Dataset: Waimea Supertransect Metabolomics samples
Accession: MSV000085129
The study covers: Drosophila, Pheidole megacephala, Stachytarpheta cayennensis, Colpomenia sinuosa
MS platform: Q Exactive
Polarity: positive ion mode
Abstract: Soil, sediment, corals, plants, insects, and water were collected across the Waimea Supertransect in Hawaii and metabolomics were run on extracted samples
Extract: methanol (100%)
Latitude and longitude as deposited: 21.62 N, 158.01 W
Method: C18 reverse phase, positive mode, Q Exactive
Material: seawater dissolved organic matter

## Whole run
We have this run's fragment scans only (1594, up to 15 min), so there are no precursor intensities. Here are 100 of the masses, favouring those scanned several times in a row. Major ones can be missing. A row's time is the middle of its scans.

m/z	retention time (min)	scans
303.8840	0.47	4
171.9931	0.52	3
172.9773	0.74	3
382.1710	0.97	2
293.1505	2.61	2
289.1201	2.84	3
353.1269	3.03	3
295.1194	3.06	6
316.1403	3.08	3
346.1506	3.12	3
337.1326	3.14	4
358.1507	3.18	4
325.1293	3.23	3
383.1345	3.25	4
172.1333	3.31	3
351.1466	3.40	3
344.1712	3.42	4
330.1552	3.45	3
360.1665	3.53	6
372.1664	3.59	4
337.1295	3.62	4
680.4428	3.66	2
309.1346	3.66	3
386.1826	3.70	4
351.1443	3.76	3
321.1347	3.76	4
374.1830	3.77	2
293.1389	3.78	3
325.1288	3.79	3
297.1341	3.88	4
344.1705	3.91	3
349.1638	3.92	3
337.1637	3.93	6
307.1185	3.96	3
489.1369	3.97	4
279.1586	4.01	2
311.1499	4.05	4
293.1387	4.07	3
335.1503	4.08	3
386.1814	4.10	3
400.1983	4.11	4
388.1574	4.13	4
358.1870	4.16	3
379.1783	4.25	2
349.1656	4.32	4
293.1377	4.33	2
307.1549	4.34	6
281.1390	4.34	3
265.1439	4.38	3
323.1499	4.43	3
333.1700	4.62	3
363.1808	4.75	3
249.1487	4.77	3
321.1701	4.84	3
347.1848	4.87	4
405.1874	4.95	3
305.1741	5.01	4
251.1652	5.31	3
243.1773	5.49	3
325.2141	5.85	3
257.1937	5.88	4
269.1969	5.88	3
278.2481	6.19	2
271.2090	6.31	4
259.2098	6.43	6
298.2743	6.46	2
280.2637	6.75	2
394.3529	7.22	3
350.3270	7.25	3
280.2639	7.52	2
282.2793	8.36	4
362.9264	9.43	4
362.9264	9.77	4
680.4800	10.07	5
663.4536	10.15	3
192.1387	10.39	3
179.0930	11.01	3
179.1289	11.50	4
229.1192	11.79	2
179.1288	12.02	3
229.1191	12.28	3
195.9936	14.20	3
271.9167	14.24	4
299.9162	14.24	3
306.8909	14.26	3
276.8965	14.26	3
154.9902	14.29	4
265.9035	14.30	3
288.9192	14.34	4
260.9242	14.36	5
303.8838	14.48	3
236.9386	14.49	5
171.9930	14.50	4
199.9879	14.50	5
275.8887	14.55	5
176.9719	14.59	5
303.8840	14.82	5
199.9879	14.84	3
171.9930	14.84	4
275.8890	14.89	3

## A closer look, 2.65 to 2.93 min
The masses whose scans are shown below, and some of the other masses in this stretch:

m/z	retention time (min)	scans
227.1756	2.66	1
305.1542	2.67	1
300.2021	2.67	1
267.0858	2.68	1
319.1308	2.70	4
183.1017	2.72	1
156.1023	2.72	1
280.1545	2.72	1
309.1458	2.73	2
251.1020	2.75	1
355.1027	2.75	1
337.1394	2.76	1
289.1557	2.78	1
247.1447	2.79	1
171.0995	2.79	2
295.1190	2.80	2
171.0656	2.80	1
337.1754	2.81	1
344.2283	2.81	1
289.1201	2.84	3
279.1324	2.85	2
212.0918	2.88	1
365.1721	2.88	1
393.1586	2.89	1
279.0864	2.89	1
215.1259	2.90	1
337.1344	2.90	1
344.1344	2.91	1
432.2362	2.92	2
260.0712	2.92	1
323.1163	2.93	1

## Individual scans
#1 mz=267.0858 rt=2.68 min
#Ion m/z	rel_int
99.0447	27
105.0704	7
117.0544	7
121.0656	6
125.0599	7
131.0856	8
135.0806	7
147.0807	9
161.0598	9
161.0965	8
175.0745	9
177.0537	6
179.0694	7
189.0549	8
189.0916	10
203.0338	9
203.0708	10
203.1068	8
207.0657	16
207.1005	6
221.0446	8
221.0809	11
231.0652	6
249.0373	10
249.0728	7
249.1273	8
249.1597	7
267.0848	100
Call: Best ion formula, uncertain: C11H16NaO6+. A better scan would help confirm this. Estimated probability 0.61.
Peak formulas, by exact mass:
99.0447 C5H7O2+
105.0704 C8H9+
117.0544 C5H9O3+
121.0656 C8H9O+
125.0599 C7H9O2+
131.0856 C10H11+
135.0806 C9H11O+
147.0807 C10H11O+
161.0598 C10H9O2+
175.0745 C9H12NaO2+
177.0537 C8H10NaO3+
179.0694 C8H12NaO3+
189.0549 C11H9O3+
207.0657 C11H11O4+
221.0446 C9H10NaO5+
221.0809 C10H14NaO4+
249.0728 C11H14NaO5+
267.0848 C11H16NaO6+ precursor

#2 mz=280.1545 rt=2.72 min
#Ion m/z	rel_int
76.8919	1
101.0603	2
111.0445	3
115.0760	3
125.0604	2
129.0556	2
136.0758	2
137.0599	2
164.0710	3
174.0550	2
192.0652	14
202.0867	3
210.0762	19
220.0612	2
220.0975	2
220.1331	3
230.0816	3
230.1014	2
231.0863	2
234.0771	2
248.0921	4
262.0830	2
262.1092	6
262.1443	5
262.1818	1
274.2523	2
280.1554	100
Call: Composition C15H22NO4+; not identified further. A better scan would help confirm this. Estimated probability 0.98.
Peak formulas, by exact mass:
101.0603 C5H9O2+
111.0445 C6H7O2+
115.0760 C6H11O2+
125.0604 C7H9O2+
129.0556 C6H9O3+
136.0758 C8H10NO+
137.0599 C8H9O2+
164.0710 C9H10NO2+
192.0652 C10H10NO3+
202.0867 C12H12NO2+
210.0762 C10H12NO4+
220.0975 C12H14NO3+
220.1331 C13H18NO2+
262.1443 C15H20NO3+
280.1554 C15H22NO4+ precursor

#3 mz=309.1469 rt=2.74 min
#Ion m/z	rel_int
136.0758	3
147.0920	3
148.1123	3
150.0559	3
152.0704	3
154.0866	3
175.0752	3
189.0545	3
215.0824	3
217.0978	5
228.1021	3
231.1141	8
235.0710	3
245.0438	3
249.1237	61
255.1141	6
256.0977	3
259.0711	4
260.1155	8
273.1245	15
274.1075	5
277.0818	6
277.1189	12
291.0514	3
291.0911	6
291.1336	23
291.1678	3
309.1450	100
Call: Best ion formula, uncertain: C15H21N2O5+. A better scan would help confirm this. Estimated probability 0.82.
Peak formulas, by exact mass:
136.0758 C8H10NO+
147.0920 C9H11N2+
148.1123 C10H14N+
150.0559 C8H8NO2+
152.0704 C8H10NO2+
154.0866 C8H12NO2+
175.0752 C11H11O2+
189.0545 C11H9O3+
215.0824 C12H11N2O2+
217.0978 C12H13N2O2+
228.1021 C14H14NO2+
231.1141 C13H15N2O2+
235.0710 C11H11N2O4+
249.1237 C13H17N2O3+
255.1141 C15H15N2O2+
256.0977 C15H14NO3+
260.1155 C14H16N2O3+•
273.1245 C15H17N2O3+
274.1075 C15H16NO4+
277.1189 C14H17N2O4+
291.1336 C15H19N2O4+
309.1450 C15H21N2O5+ precursor

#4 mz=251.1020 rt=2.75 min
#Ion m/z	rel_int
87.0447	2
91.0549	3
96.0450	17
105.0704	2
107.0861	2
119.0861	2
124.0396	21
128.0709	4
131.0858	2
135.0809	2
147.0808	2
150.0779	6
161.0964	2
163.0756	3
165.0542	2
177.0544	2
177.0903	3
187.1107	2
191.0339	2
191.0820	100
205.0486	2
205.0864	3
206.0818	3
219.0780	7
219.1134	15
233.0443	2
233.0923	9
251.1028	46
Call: Best ion formula, uncertain: C12H15N2O4+. Estimated probability 0.51.
Peak formulas, by exact mass:
96.0450 C5H6NO+
124.0396 C6H6NO2+
191.0820 C10H11N2O2+
219.0780 C11H11N2O3+
233.0923 C12H13N2O3+
251.1028 C12H15N2O4+ precursor

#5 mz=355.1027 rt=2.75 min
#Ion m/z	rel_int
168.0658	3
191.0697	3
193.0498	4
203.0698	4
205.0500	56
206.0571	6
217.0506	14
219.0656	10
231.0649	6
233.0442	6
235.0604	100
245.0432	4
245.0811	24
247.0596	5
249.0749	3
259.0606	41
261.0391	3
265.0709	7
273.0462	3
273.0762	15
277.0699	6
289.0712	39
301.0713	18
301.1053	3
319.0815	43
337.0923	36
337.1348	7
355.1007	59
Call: [M+H]+ of C16H18O9; a weak lead is Biflorin, Cc1cc(=O)c2c(O)c(C3OC(CO)C(O)C(O)C3O)c(O)cc2o1 or something close to it. Estimated probability 0.52.
Chance of each structure for C16H18O9 [M+H]+:
Biflorin, Cc1cc(=O)c2c(O)c(C3OC(CO)C(O)C(O)C3O)c(O)cc2o1 0.37
Isobiflorin, Cc1cc(=O)c2c(O)cc(O)c(C3OC(CO)C(O)C(O)C3O)c2o1 0.21
other 0.42
Peak formulas, by exact mass:
193.0498 C10H9O4+
205.0500 C11H9O4+
217.0506 C12H9O4+
219.0656 C12H11O4+
231.0649 C13H11O4+
233.0442 C12H9O5+
235.0604 C12H11O5+
245.0811 C14H13O4+
247.0596 C13H11O5+
259.0606 C14H11O5+
265.0709 C13H13O6+
273.0762 C15H13O5+
277.0699 C14H13O6+
289.0712 C15H13O6+
301.0713 C16H13O6+
319.0815 C16H15O7+
337.0923 C16H17O8+
355.1007 C16H19O9+ precursor

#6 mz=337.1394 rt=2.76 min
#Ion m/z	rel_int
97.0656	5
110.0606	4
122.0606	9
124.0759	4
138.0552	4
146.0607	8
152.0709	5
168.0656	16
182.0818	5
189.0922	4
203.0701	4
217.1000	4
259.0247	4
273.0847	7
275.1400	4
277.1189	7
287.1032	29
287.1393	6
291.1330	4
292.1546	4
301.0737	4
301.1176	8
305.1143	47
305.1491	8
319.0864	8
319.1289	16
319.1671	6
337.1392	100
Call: C16H21N2O6+; most likely C16H20N2O6 as [M+H]+. No structure assigned. Estimated probability 0.78.
Peak formulas, by exact mass:
97.0656 C6H9O+
110.0606 C6H8NO+
122.0606 C7H8NO+
124.0759 C7H10NO+
138.0552 C7H8NO2+
146.0607 C9H8NO+
152.0709 C8H10NO2+
168.0656 C8H10NO3+
182.0818 C9H12NO3+
189.0922 C12H13O2+
203.0701 C12H11O3+
275.1400 C15H19N2O3+
277.1189 C14H17N2O4+
287.1032 C15H15N2O4+
291.1330 C15H19N2O4+
301.1176 C16H17N2O4+
305.1143 C15H17N2O5+
319.1289 C16H19N2O5+
337.1392 C16H21N2O6+ precursor

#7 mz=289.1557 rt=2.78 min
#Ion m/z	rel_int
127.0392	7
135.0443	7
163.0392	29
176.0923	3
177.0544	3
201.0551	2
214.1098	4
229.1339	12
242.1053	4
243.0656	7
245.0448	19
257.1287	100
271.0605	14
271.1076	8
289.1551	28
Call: C16H21N2O3+; most likely C16H20N2O3 as [M+H]+. No structure assigned. Estimated probability 0.79.
Chance of each structure for C16H20N2O3 [M+H]+:
COC(=O)c1ccc(C)cc1C1=NC(C)(C(C)C)C(=O)N1 0.29
Rollipyrrole, C=CC1=C(C)C(=O)NC1(C=C1NC(=O)C(CC)=C1C)OC 0.05
Imazamethabenz methyl (meta), COC(=O)c1cc(C)ccc1C1=NC(C)(C(C)C)C(=O)N1 0.04
CCC1=C(C)C(=O)NC1=Cc1[nH]c(C)c(C(=O)OC)c1C 0.04
other 0.58
Peak formulas, by exact mass:
127.0392 C6H7O3+
135.0443 C8H7O2+
163.0392 C9H7O3+
229.1339 C14H17N2O+
257.1287 C15H17N2O2+
289.1551 C16H21N2O3+ precursor

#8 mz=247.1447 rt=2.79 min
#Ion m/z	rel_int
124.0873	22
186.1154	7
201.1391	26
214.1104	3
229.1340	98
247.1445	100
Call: Composition C14H19N2O2+; not identified further. Estimated probability 1.00.
Peak formulas, by exact mass:
201.1391 C13H17N2+
229.1340 C14H17N2O+
247.1445 C14H19N2O2+ precursor

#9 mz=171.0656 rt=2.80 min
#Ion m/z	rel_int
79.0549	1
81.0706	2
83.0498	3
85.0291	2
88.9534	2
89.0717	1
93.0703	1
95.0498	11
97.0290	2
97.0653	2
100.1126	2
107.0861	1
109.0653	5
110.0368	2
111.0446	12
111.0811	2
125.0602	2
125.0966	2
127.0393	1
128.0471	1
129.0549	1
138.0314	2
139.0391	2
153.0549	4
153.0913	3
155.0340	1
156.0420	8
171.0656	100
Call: Composition C8H11O4+; not identified further. Estimated probability 1.00.
Peak formulas, by exact mass:
79.0549 C6H7+
81.0706 C6H9+
83.0498 C5H7O+
85.0291 C4H5O2+
93.0703 C7H9+
95.0498 C6H7O+
97.0290 C5H5O2+
97.0653 C6H9O+
109.0653 C7H9O+
110.0368 C6H6O2+•
111.0446 C6H7O2+
125.0602 C7H9O2+
127.0393 C6H7O3+
129.0549 C6H9O3+
138.0314 C7H6O3+•
139.0391 C7H7O3+
153.0549 C8H9O3+
155.0340 C7H7O4+
156.0420 C7H8O4+•
171.0656 C8H11O4+ precursor

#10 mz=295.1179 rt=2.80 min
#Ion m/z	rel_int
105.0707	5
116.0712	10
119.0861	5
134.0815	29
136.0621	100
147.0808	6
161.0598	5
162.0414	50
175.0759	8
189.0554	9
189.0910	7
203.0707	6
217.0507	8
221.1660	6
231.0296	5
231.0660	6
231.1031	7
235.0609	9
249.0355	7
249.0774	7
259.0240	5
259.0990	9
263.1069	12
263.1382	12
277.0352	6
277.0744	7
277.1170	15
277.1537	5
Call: Composition C15H19O6+; not identified further. A better scan would help confirm this. Some main peaks are unassigned, so the spectrum may be mixed.

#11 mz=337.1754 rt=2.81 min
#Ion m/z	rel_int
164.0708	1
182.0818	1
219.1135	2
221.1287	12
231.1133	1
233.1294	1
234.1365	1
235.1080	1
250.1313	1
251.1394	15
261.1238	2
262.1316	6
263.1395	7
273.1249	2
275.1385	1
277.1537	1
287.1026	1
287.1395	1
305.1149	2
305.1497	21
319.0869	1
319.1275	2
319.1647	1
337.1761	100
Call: Composition C17H25N2O5+; not identified further. Estimated probability 0.96.
Peak formulas, by exact mass:
219.1135 C12H15N2O2+
221.1287 C12H17N2O2+
233.1294 C13H17N2O2+
235.1080 C12H15N2O3+
251.1394 C13H19N2O3+
261.1238 C14H17N2O3+
262.1316 C14H18N2O3+•
263.1395 C14H19N2O3+
273.1249 C15H17N2O3+
277.1537 C15H21N2O3+
287.1395 C16H19N2O3+
305.1497 C16H21N2O4+
337.1761 C17H25N2O5+ precursor

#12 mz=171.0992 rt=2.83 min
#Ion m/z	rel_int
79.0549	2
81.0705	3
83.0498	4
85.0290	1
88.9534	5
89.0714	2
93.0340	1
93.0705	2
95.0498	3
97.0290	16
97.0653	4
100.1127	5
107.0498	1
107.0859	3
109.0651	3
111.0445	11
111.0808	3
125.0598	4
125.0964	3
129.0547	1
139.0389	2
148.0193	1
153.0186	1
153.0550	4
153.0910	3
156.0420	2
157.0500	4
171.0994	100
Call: No confident match or formula.

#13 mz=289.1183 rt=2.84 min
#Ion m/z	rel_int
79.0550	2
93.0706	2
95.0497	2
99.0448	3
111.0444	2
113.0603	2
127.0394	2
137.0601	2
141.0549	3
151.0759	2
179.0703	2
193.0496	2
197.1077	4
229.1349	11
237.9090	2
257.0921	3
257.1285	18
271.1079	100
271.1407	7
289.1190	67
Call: Composition C15H17N2O4+; not identified further. Estimated probability 0.99.
Peak formulas, by exact mass:
197.1077 C13H13N2+
271.1079 C15H15N2O3+
289.1190 C15H17N2O4+ precursor

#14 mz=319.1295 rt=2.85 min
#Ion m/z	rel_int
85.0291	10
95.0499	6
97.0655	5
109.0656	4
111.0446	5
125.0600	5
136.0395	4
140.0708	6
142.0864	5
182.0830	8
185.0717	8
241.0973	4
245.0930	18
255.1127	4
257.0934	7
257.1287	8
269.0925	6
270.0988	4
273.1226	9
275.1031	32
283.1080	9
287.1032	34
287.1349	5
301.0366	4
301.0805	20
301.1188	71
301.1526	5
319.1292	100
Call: Appears at about the same time as scan 6, and the two masses fit one molecule, C16H20N2O6, as [M+H]+ there and [M+H-H2O]+ here. That would make the ion C16H19N2O5+.
Peak formulas, by exact mass:
85.0291 C4H5O2+
95.0499 C6H7O+
97.0655 C6H9O+
109.0656 C7H9O+
111.0446 C6H7O2+
125.0600 C7H9O2+
136.0395 C7H6NO2+
140.0708 C7H10NO2+
142.0864 C7H12NO2+
182.0830 C9H12NO3+
185.0717 C11H9N2O+
241.0973 C14H13N2O2+
245.0930 C13H13N2O3+
255.1127 C15H15N2O2+
257.0934 C14H13N2O3+
257.1287 C15H17N2O2+
269.0925 C15H13N2O3+
273.1226 C15H17N2O3+
275.1031 C14H15N2O4+
283.1080 C16H15N2O3+
287.1032 C15H15N2O4+
301.1188 C16H17N2O4+
319.1292 C16H19N2O5+ precursor

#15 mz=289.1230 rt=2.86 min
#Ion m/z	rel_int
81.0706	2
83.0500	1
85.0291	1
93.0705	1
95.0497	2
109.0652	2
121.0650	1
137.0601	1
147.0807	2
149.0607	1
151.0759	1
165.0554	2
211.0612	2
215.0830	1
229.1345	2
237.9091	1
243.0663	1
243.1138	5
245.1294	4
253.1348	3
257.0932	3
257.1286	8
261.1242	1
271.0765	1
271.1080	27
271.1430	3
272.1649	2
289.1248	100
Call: Fragments with one fitting formula: 93.0705 C7H9+, 81.0706 C6H9+.

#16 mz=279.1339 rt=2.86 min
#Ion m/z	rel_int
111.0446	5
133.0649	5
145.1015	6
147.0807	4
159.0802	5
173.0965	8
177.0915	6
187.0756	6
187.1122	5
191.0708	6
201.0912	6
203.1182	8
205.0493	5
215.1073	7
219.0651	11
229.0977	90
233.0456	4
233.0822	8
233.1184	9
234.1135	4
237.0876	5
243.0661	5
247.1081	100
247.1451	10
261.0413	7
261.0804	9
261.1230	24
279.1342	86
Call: Composition C14H19N2O4+; not identified further. A better scan would help confirm this. Estimated probability 0.91.
Peak formulas, by exact mass:
111.0446 C6H7O2+
133.0649 C9H9O+
145.1015 C11H13+
147.0807 C10H11O+
159.0802 C11H11O+
173.0965 C12H13O+
177.0915 C11H13O2+
187.0756 C12H11O2+
187.1122 C13H15O+
191.0708 C11H11O3+
201.0912 C13H13O2+
203.1182 C12H15N2O+
205.0493 C11H9O4+
219.0651 C12H11O4+
229.0977 C13H13N2O2+
233.0822 C13H13O4+
234.1135 C13H16NO3+
237.0876 C11H13N2O4+
247.1081 C13H15N2O3+
261.1230 C14H17N2O3+
279.1342 C14H19N2O4+ precursor

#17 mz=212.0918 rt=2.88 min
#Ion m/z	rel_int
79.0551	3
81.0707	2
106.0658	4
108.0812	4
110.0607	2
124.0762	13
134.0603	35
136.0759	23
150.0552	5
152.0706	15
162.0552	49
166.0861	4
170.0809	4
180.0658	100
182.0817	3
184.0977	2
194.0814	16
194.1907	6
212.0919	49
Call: Composition C10H14NO4+; not identified further. Estimated probability 1.00.
Peak formulas, by exact mass:
108.0812 C7H10N+
124.0762 C7H10NO+
134.0603 C8H8NO+
136.0759 C8H10NO+
150.0552 C8H8NO2+
152.0706 C8H10NO2+
162.0552 C9H8NO2+
166.0861 C9H12NO2+
180.0658 C9H10NO3+
194.0814 C10H12NO3+
212.0919 C10H14NO4+ precursor

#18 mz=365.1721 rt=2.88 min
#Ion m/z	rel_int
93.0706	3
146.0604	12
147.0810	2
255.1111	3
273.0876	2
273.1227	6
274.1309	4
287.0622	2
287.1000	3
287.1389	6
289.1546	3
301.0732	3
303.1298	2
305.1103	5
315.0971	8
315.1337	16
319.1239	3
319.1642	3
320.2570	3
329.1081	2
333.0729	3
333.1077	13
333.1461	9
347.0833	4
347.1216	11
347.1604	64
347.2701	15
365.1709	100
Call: Composition C18H25N2O6+; not identified further. A better scan would help confirm this. Estimated probability 0.94.
Peak formulas, by exact mass:
146.0604 C9H8NO+
273.1227 C15H17N2O3+
274.1309 C12H20NO6+
287.1389 C16H19N2O3+
289.1546 C16H21N2O3+
315.1337 C17H19N2O4+
319.1642 C17H23N2O4+
333.1461 C17H21N2O5+
347.1604 C18H23N2O5+
365.1709 C18H25N2O6+ precursor

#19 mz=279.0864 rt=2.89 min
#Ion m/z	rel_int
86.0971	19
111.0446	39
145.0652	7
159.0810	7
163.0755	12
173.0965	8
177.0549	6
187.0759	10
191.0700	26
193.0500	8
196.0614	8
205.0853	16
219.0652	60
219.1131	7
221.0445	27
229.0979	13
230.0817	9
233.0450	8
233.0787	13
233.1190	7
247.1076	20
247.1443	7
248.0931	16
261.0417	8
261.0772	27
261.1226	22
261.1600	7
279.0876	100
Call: Probably not a sample metabolite as such: calcium adduct ion, CaC11H20O4Na+. Estimated probability 0.58.

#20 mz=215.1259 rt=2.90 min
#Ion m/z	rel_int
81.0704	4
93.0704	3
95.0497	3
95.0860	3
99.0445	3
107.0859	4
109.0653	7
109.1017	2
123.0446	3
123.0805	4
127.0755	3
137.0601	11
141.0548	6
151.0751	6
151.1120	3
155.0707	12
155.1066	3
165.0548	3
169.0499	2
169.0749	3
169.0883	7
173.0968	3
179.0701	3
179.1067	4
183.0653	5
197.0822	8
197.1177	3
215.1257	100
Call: Composition C9H20NaO4+; not identified further. Another ion of the same compound would help confirm this.

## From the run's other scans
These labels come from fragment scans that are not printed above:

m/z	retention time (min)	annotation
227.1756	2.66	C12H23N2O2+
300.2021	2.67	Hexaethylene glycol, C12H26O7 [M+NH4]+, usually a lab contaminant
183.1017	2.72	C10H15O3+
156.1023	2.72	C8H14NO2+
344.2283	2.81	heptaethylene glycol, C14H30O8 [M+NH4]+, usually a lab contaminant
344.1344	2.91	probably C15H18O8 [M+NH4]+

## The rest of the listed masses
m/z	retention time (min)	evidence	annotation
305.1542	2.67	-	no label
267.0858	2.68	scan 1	tentatively C11H16NaO6+
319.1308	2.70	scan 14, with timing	probably [M+H-H2O]+ of the molecule that gives 337.1394 (C16H20N2O6)
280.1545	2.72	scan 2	probably C15H22NO4+
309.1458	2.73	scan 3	tentatively C15H21N2O5+
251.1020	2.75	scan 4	tentatively C12H15N2O4+
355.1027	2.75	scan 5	tentatively Biflorin or an isomer, C16H18O9 [M+H]+
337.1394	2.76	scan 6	probably C16H20N2O6 [M+H]+
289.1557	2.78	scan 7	probably C16H20N2O3 [M+H]+
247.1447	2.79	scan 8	C14H19N2O2+
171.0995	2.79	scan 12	no label
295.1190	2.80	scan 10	probably C15H19O6+ (the spectrum may be mixed)
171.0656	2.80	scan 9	C8H11O4+
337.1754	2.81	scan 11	C17H25N2O5+
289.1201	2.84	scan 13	C15H17N2O4+
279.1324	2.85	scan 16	probably C14H19N2O4+
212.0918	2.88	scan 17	C10H14NO4+
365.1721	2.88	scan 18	probably C18H25N2O6+
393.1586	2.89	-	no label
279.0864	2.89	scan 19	probably a calcium adduct ion
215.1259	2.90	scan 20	probably C9H20NaO4+
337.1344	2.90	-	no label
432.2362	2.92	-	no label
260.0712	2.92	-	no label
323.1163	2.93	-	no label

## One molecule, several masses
- At 2.76 min, 2 masses probably come from one molecule, C16H20N2O6: 337.1394 [M+H]+ and 319.1308 [M+H-H2O]+.